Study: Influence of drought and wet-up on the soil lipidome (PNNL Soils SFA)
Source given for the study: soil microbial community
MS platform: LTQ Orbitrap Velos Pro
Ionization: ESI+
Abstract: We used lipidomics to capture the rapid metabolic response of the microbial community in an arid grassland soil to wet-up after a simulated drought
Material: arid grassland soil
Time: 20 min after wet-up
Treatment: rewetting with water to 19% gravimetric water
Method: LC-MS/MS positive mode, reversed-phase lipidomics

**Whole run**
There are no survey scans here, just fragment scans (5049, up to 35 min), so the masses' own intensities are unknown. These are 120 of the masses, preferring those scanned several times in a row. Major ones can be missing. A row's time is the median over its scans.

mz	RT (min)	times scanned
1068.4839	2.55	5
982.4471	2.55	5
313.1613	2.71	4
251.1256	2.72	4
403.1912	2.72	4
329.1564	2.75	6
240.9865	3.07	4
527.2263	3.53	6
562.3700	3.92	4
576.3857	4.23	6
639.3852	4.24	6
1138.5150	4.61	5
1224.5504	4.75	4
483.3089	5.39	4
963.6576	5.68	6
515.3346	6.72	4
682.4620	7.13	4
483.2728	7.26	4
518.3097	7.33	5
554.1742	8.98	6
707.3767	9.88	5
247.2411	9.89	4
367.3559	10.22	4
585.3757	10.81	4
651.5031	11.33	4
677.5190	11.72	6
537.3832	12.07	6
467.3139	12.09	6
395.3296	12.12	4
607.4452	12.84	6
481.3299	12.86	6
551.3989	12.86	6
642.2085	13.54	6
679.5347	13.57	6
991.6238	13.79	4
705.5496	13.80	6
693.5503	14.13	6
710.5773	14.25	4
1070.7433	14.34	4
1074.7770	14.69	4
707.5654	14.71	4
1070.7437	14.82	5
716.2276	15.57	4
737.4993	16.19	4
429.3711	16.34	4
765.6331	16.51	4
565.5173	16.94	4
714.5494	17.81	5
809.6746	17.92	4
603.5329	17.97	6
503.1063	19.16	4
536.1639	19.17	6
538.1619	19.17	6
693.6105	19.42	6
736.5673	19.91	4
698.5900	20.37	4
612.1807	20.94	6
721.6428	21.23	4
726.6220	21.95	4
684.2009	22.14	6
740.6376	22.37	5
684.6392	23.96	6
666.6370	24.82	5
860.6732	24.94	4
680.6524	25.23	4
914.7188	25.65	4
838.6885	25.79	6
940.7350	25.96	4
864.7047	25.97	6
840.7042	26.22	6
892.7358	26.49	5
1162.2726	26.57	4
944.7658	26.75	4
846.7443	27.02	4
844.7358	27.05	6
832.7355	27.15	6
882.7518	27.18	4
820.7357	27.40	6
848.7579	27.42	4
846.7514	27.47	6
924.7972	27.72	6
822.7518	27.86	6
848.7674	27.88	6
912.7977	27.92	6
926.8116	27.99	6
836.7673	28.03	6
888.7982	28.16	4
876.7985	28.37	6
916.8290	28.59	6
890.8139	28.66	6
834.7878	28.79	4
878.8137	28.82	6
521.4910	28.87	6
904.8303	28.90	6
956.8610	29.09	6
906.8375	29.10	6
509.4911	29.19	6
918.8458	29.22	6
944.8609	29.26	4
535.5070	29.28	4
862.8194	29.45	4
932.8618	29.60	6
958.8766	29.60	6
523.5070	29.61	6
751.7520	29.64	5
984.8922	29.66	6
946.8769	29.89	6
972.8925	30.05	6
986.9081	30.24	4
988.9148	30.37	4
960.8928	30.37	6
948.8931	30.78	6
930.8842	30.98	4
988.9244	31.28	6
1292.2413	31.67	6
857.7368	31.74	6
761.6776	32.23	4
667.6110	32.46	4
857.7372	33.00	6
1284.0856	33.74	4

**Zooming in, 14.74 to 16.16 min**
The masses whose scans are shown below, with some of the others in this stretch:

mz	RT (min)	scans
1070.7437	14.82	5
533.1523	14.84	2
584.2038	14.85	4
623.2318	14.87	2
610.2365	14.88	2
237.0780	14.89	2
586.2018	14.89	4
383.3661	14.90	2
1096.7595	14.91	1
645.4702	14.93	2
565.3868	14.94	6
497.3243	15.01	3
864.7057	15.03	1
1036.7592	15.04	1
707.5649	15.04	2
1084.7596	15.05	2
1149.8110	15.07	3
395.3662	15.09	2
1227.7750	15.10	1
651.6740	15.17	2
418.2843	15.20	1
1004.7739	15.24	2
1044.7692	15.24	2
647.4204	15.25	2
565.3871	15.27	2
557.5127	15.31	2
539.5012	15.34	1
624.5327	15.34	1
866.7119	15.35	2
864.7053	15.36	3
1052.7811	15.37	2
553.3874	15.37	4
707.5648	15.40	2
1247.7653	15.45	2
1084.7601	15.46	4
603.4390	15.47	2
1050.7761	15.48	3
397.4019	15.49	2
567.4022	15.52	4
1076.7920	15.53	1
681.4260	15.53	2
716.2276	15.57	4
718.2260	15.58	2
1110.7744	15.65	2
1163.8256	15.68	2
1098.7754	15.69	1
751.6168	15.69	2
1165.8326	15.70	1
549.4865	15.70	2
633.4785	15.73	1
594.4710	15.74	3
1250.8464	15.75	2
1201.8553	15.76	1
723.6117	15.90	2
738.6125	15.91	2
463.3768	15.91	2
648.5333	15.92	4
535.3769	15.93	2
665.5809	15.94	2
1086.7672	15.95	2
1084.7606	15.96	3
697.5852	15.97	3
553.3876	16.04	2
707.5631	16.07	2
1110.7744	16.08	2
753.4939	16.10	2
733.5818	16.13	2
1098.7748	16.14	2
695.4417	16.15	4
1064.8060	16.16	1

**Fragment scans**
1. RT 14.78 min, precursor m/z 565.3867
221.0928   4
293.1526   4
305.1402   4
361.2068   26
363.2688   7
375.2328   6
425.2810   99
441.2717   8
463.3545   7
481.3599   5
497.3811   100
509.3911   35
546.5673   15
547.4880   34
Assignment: Best ion formula, uncertain: C36H53O5+. This scan alone may not settle the call. Some main peaks are unassigned, so the spectrum may be mixed.

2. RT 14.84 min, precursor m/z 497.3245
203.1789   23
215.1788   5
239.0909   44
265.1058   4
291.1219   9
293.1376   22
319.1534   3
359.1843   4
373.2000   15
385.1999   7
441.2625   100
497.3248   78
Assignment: Precursor ion composition C31H45O5+; no structure assigned.
Peak assignments: 203.1789 = C15H23+ | 215.1788 = C16H23+ | 239.0909 = C12H15O5+ | 265.1058 = C14H17O5+ | 291.1219 = C16H19O5+ | 293.1376 = C16H21O5+ | 373.2000 = C22H29O5+ (loss of C9H16) | 385.1999 = C23H29O5+ (loss of C8H16) | 441.2625 = C27H37O5+ (loss of C4H8) | 497.3248 = precursor

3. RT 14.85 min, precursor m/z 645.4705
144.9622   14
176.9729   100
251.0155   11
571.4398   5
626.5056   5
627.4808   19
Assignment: Best ion formula, uncertain: C39H65O7+. This scan alone may not settle the call. Some main peaks are unassigned, so the spectrum may be mixed.

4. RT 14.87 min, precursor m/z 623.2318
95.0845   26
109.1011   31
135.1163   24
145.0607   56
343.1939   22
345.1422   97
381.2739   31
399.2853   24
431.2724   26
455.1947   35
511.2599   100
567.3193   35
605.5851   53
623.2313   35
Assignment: Low-mass fragments fit 145.0607 C5H9N2O3+, 135.1163 C10H15+, 109.1011 C8H13+, 95.0845 C7H11+.

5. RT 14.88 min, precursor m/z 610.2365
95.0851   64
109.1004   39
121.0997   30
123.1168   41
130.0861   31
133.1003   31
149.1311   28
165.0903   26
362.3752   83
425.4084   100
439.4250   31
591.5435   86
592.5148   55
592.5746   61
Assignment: Low-mass fragments fit 133.1003 C10H13+, 130.0861 C6H12NO2+, 123.1168 C9H15+, 109.1004 C8H13+, 95.0851 C7H11+.

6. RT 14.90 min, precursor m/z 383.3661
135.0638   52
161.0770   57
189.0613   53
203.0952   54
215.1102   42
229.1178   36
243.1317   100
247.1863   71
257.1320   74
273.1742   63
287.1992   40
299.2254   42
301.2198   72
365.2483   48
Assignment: The ion is C28H47+. This scan alone may not settle the call. Some main peaks are unassigned, so the spectrum may be mixed.

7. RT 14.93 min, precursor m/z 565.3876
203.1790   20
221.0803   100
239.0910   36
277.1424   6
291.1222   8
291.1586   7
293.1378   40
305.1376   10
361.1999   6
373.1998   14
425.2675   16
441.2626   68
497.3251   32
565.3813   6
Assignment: Ion C36H53O5+, likely [M+H]+ of C36H52O5; structure open. (p = 0.81).
Ranked candidates for C36H52O5 [M+H]+: CCC(C)C(=O)C12C(=O)C3=C(OC(C)(C)C4OC34)C(CC=C(C)C)(CC(CC=C(C)C)C1(C)CCC=C(C)C)C2=O (in silico), p=14% | not listed, p=86%
Peak assignments: 203.1790 = C15H23+ | 221.0803 = C12H13O4+ | 239.0910 = C12H15O5+ | 277.1424 = C16H21O4+ | 291.1222 = C16H19O5+ | 291.1586 = C17H23O4+ | 293.1378 = C16H21O5+ | 305.1376 = C17H21O5+ | 361.1999 = C21H29O5+ | 373.1998 = C22H29O5+ (loss of C14H24) | 425.2675 = C27H37O4+ (loss of C9H16O) | 441.2626 = C27H37O5+ (loss of C9H16) | 497.3251 = C31H45O5+ (loss of C5H8) | 565.3813 = precursor

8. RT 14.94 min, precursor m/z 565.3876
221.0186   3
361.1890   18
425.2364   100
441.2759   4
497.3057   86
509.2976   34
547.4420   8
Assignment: Best ion formula, uncertain: C36H53O5+. This scan alone may not settle the call. Some main peaks are unassigned, so the spectrum may be mixed.

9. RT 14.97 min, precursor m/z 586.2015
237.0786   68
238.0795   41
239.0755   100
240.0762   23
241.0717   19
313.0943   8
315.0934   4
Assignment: Tentative formulas, best first: C28H32N3O11+ 0.11.

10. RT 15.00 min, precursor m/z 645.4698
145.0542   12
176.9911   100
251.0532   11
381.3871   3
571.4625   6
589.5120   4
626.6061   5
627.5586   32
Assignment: Best ion formula, uncertain: C39H65O7+. This scan alone may not settle the call. Some main peaks are unassigned, so the spectrum may be mixed.

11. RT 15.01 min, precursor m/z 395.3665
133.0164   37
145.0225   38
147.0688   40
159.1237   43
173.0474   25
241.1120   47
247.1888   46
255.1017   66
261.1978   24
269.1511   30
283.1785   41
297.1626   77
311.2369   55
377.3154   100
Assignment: Best ion formula, uncertain: C29H47+. This scan alone may not settle the call. Some main peaks are unassigned, so the spectrum may be mixed.

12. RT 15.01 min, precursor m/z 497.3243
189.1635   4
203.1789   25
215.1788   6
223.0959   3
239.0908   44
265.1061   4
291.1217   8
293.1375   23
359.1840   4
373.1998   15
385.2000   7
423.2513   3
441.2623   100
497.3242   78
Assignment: The ion is best explained as C31H45O5+.
Peak assignments: 203.1789 = C15H23+ | 215.1788 = C16H23+ | 239.0908 = C12H15O5+ | 291.1217 = C16H19O5+ | 293.1375 = C16H21O5+ | 359.1840 = C21H27O5+ (loss of C10H18) | 373.1998 = C22H29O5+ (loss of C9H16) | 385.2000 = C23H29O5+ (loss of C8H16) | 441.2623 = C27H37O5+ (loss of C4H8) | 497.3242 = precursor

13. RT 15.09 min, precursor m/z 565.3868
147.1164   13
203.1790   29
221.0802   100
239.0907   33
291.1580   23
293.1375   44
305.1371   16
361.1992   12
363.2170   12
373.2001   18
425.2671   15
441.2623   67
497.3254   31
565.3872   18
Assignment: Ion C36H53O5+, likely [M+H]+ of C36H52O5; structure open. (p = 0.81).
Ranked candidates for C36H52O5 [M+H]+: CCC(C)C(=O)C12C(=O)C3=C(OC(C)(C)C4OC34)C(CC=C(C)C)(CC(CC=C(C)C)C1(C)CCC=C(C)C)C2=O (in silico), p=14% | not listed, p=86%
Peak assignments: 147.1164 = C11H15+ | 203.1790 = C15H23+ | 221.0802 = C12H13O4+ | 239.0907 = C12H15O5+ | 291.1580 = C17H23O4+ | 293.1375 = C16H21O5+ | 305.1371 = C17H21O5+ | 361.1992 = C21H29O5+ | 363.2170 = C21H31O5+ | 373.2001 = C22H29O5+ (loss of C14H24) | 425.2671 = C27H37O4+ (loss of C9H16O) | 441.2623 = C27H37O5+ (loss of C9H16) | 497.3254 = C31H45O5+ (loss of C5H8) | 565.3872 = precursor

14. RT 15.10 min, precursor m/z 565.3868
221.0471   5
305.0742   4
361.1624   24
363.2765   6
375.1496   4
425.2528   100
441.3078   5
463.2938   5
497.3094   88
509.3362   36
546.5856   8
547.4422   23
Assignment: Best ion formula, uncertain: C36H53O5+. This scan alone may not settle the call. Some main peaks are unassigned, so the spectrum may be mixed.

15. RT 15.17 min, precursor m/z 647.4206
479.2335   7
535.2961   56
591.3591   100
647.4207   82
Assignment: Tentative formulas, best first: C30H63O14+ 0.55. If right, neutral C30H62O14, [M+H]+. Under C30H63O14+: assigned product ions: 591.3591 C26H55O14+, 535.2961 C22H47O14+, 479.2335 C18H39O14+. Precursor loses C4H8 to 591.3591.

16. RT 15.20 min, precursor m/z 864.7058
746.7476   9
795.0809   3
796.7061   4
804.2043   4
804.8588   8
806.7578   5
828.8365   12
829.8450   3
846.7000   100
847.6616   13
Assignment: Best ion formula, uncertain: C55H94NO6+.

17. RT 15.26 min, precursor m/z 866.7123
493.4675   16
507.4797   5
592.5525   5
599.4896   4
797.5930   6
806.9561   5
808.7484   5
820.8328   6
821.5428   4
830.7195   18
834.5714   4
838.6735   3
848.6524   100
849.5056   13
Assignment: Best ion formula, uncertain: C55H94NO6+. The selected precursor is its M+2 isotope peak.

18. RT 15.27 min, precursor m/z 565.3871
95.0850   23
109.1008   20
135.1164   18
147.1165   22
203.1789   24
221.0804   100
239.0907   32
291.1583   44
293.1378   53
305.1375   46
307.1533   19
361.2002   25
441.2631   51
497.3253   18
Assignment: Ion C36H53O5+, likely [M+H]+ of C36H52O5; structure open. (p = 0.79).
Ranked candidates for C36H52O5 [M+H]+: CCC(C)C(=O)C12C(=O)C3=C(OC(C)(C)C4OC34)C(CC=C(C)C)(CC(CC=C(C)C)C1(C)CCC=C(C)C)C2=O (in silico), p=14% | not listed, p=86%
Peak assignments: 95.0850 = C7H11+ | 109.1008 = C8H13+ | 135.1164 = C10H15+ | 147.1165 = C11H15+ | 203.1789 = C15H23+ | 221.0804 = C12H13O4+ | 239.0907 = C12H15O5+ | 291.1583 = C17H23O4+ | 293.1378 = C16H21O5+ | 305.1375 = C17H21O5+ | 307.1533 = C17H23O5+ | 361.2002 = C21H29O5+ | 441.2631 = C27H37O5+ (loss of C9H16) | 497.3253 = C31H45O5+ (loss of C5H8)

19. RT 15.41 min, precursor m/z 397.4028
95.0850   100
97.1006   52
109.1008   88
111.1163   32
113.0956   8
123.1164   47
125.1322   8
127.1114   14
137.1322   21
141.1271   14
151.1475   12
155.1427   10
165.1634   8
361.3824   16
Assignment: Ion C26H53O2+, likely [M+H]+ of C26H52O2; structure open. (p = 0.78). Class: Fatty Acyls.
Peak assignments: 95.0850 = C7H11+ | 97.1006 = C7H13+ | 109.1008 = C8H13+ | 111.1163 = C8H15+ | 113.0956 = C7H13O+ | 123.1164 = C9H15+ | 125.1322 = C9H17+ | 127.1114 = C8H15O+ | 137.1322 = C10H17+ | 141.1271 = C9H17O+ | 151.1475 = C11H19+ | 155.1427 = C10H19O+ | 165.1634 = C12H21+ | 361.3824 = C26H49+ (loss of 2 H2O)

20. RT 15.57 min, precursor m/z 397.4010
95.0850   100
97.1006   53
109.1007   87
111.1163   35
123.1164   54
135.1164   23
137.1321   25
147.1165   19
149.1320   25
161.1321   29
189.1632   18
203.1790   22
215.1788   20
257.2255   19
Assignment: Ion C26H53O2+, likely [M+H]+ of C26H52O2; structure open. (p = 0.77). Class: Fatty Acyls.
Peak assignments: 95.0850 = C7H11+ | 97.1006 = C7H13+ | 109.1007 = C8H13+ | 111.1163 = C8H15+ | 123.1164 = C9H15+ | 135.1164 = C10H15+ | 137.1321 = C10H17+ | 149.1320 = C11H17+

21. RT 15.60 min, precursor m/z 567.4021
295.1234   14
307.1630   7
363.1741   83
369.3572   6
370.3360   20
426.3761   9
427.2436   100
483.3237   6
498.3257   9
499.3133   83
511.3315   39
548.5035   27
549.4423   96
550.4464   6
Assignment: The ion is C36H55O5+. This scan alone may not settle the call. Some main peaks are unassigned, so the spectrum may be mixed.

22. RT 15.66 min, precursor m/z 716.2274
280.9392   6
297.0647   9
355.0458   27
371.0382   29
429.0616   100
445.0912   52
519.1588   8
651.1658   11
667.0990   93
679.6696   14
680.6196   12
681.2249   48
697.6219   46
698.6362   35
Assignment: Likely siloxane background ion. This scan alone may not settle the call. (p = 0.93)

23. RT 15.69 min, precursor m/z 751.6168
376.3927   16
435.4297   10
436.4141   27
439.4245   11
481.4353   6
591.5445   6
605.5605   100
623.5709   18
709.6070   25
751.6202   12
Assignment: Tentative formulas, best first: C44H83N2O7+ 0.35. Precursor loses C2H2O to 709.6070, C6H10O4 to 605.5605.

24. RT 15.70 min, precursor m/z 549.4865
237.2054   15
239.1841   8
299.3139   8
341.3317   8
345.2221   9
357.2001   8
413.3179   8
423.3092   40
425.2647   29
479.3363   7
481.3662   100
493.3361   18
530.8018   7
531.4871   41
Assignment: Best ion formula, uncertain: C35H65O4+. This scan alone may not settle the call. Some main peaks are unassigned, so the spectrum may be mixed.

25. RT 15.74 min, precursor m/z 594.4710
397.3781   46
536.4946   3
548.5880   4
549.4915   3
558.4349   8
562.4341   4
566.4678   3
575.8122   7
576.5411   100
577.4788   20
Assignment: Best ion formula, uncertain: C35H64NO6+.

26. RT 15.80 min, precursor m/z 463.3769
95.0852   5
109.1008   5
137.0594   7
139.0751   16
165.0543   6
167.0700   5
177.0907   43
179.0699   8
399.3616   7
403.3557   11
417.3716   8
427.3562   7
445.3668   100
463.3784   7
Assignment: Ion C29H51O4+, likely [M+H]+ of C29H50O4; structure open. (p = 0.86).
Ranked candidates for C29H50O4 [M+H]+: CC1=C(C)C(=O)C2(CCC(C)(O)CCCC(C)CCCC(C)CCCC(C)C)OC2(C)C1=O, p=12% | Alpha-Tocospiro A, CC(=O)C1(O)C(C)=C(C)C(=O)C12CCC(C)(CCCC(C)CCCC(C)CCCC(C)C)O2, p=11% | CC1=C(CCC(C)(O)CCCC(C)CCCC(C)CCCC(C)C)C(=O)C2(C)OC2(C)C1=O, p=11% | CC(=O)C12OC(C)(CCCC(C)CCCC(C)CCCC(C)C)CCC1(O)C(=O)C(C)=C2C, p=5% | CC1=C2CCC(C)(CCCC(C)CCCC(C)CCCC(C)C)OC23OC3(C)C(C)(O)C1=O, p=3% | not listed, p=58%
Peak assignments: 95.0852 = C7H11+ | 109.1008 = C8H13+ | 137.0594 = C8H9O2+ | 139.0751 = C8H11O2+ | 165.0543 = C9H9O3+ | 167.0700 = C9H11O3+ | 177.0907 = C11H13O2+ | 179.0699 = C10H11O3+ | 399.3616 = C28H47O+ (loss of CH2O2 + H2O) | 403.3557 = C27H47O2+ (loss of C2H4O2) | 417.3716 = C28H49O2+ (loss of CH2O2) | 427.3562 = C29H47O2+ (loss of 2 H2O) | 445.3668 = C29H49O3+ (loss of H2O) | 463.3784 = precursor

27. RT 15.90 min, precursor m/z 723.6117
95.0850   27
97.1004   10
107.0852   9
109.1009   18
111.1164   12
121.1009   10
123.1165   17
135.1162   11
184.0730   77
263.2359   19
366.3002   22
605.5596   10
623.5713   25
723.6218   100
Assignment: Low-mass fragments fit 135.1162 C10H15+, 123.1165 C9H15+, 121.1009 C9H13+, 111.1164 C8H15+, 109.1009 C8H13+, 107.0852 C8H11+, 97.1004 C7H13+, 95.0850 C7H11+.

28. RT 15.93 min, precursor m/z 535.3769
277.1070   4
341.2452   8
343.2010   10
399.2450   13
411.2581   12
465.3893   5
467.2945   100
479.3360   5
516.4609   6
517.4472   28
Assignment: Best ion formula, uncertain: C35H51O4+. This scan alone may not settle the call. Some main peaks are unassigned, so the spectrum may be mixed.

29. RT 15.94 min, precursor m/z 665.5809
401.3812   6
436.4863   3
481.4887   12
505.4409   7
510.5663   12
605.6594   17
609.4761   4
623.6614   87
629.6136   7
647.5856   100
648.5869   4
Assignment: Likely inorganic or metal-containing ion. (p = 0.65)

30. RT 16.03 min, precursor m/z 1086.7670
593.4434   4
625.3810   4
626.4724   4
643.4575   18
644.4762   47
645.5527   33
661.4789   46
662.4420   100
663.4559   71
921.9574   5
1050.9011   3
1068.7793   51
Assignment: Best ion formula, uncertain: C70H104NO8+. Another ion of the same compound would help confirm this. (p = 0.63).
Peak assignments: 644.4762 = C43H64O4+• | 661.4789 = C43H65O5+ | 662.4420 = C41H60NO6+ | 663.4559 = C49H59O+

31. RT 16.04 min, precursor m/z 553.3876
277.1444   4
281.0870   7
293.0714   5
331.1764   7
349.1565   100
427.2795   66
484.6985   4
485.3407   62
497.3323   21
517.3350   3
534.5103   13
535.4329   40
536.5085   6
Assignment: Best ion formula, uncertain: C35H53O5+. This scan alone may not settle the call. Some main peaks are unassigned, so the spectrum may be mixed.

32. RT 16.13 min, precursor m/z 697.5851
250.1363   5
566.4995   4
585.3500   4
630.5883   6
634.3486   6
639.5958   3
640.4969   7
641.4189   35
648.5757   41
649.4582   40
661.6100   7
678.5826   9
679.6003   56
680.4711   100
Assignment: Likely inorganic or metal-containing ion. This scan alone may not settle the call. (p = 0.78)

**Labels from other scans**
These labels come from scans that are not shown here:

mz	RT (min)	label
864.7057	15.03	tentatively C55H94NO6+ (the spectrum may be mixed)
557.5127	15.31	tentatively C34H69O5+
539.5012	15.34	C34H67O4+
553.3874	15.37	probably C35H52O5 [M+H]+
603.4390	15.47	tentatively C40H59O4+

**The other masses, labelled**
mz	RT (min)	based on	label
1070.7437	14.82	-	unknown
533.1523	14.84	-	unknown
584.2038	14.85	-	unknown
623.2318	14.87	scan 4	unknown
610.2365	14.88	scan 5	unknown
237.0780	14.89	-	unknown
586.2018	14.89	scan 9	unknown
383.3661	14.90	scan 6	probably C28H47+ (the spectrum may be mixed)
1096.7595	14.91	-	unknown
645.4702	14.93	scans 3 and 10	tentatively C39H65O7+ (the spectrum may be mixed)
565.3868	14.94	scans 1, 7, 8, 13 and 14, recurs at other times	probably C36H52O5 [M+H]+ (perhaps background, or a peak's tail)
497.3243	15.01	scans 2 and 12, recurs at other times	C31H45O5+ (perhaps background, or a peak's tail)
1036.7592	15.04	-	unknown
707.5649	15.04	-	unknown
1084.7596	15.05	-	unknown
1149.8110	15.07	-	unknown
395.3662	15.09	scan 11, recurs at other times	tentatively C29H47+ (the spectrum may be mixed) (perhaps background, or a peak's tail)
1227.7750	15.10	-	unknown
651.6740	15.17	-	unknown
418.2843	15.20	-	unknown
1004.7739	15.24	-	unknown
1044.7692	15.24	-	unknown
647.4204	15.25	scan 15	unknown
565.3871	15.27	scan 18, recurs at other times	probably C36H52O5 [M+H]+ (perhaps background, or a peak's tail)
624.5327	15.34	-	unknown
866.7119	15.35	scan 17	perhaps an isotope peak of C55H94NO6+
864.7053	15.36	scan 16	tentatively C55H94NO6+
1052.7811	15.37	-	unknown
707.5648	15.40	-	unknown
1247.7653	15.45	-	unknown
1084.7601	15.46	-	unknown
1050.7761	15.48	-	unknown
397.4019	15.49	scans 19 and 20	probably C26H52O2 [M+H]+
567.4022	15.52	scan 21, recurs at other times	probably C36H55O5+ (the spectrum may be mixed) (perhaps background, or a peak's tail)
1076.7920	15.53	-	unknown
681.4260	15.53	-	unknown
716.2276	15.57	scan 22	probably a siloxane background ion
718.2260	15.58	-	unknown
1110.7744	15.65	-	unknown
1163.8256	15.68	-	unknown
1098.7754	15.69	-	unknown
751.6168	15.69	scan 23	unknown
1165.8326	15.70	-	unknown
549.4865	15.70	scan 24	tentatively C35H65O4+ (the spectrum may be mixed)
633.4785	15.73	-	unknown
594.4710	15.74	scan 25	tentatively C35H64NO6+
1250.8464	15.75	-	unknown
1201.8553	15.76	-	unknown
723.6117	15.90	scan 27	unknown
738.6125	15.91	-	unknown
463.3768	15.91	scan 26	probably C29H50O4 [M+H]+
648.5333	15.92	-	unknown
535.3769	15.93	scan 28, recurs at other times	tentatively C35H51O4+ (the spectrum may be mixed) (perhaps background, or a peak's tail)
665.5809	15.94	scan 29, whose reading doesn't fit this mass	unknown
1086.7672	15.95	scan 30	tentatively C70H104NO8+
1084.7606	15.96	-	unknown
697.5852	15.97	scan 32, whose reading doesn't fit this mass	unknown
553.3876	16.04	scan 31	tentatively C35H53O5+ (the spectrum may be mixed)
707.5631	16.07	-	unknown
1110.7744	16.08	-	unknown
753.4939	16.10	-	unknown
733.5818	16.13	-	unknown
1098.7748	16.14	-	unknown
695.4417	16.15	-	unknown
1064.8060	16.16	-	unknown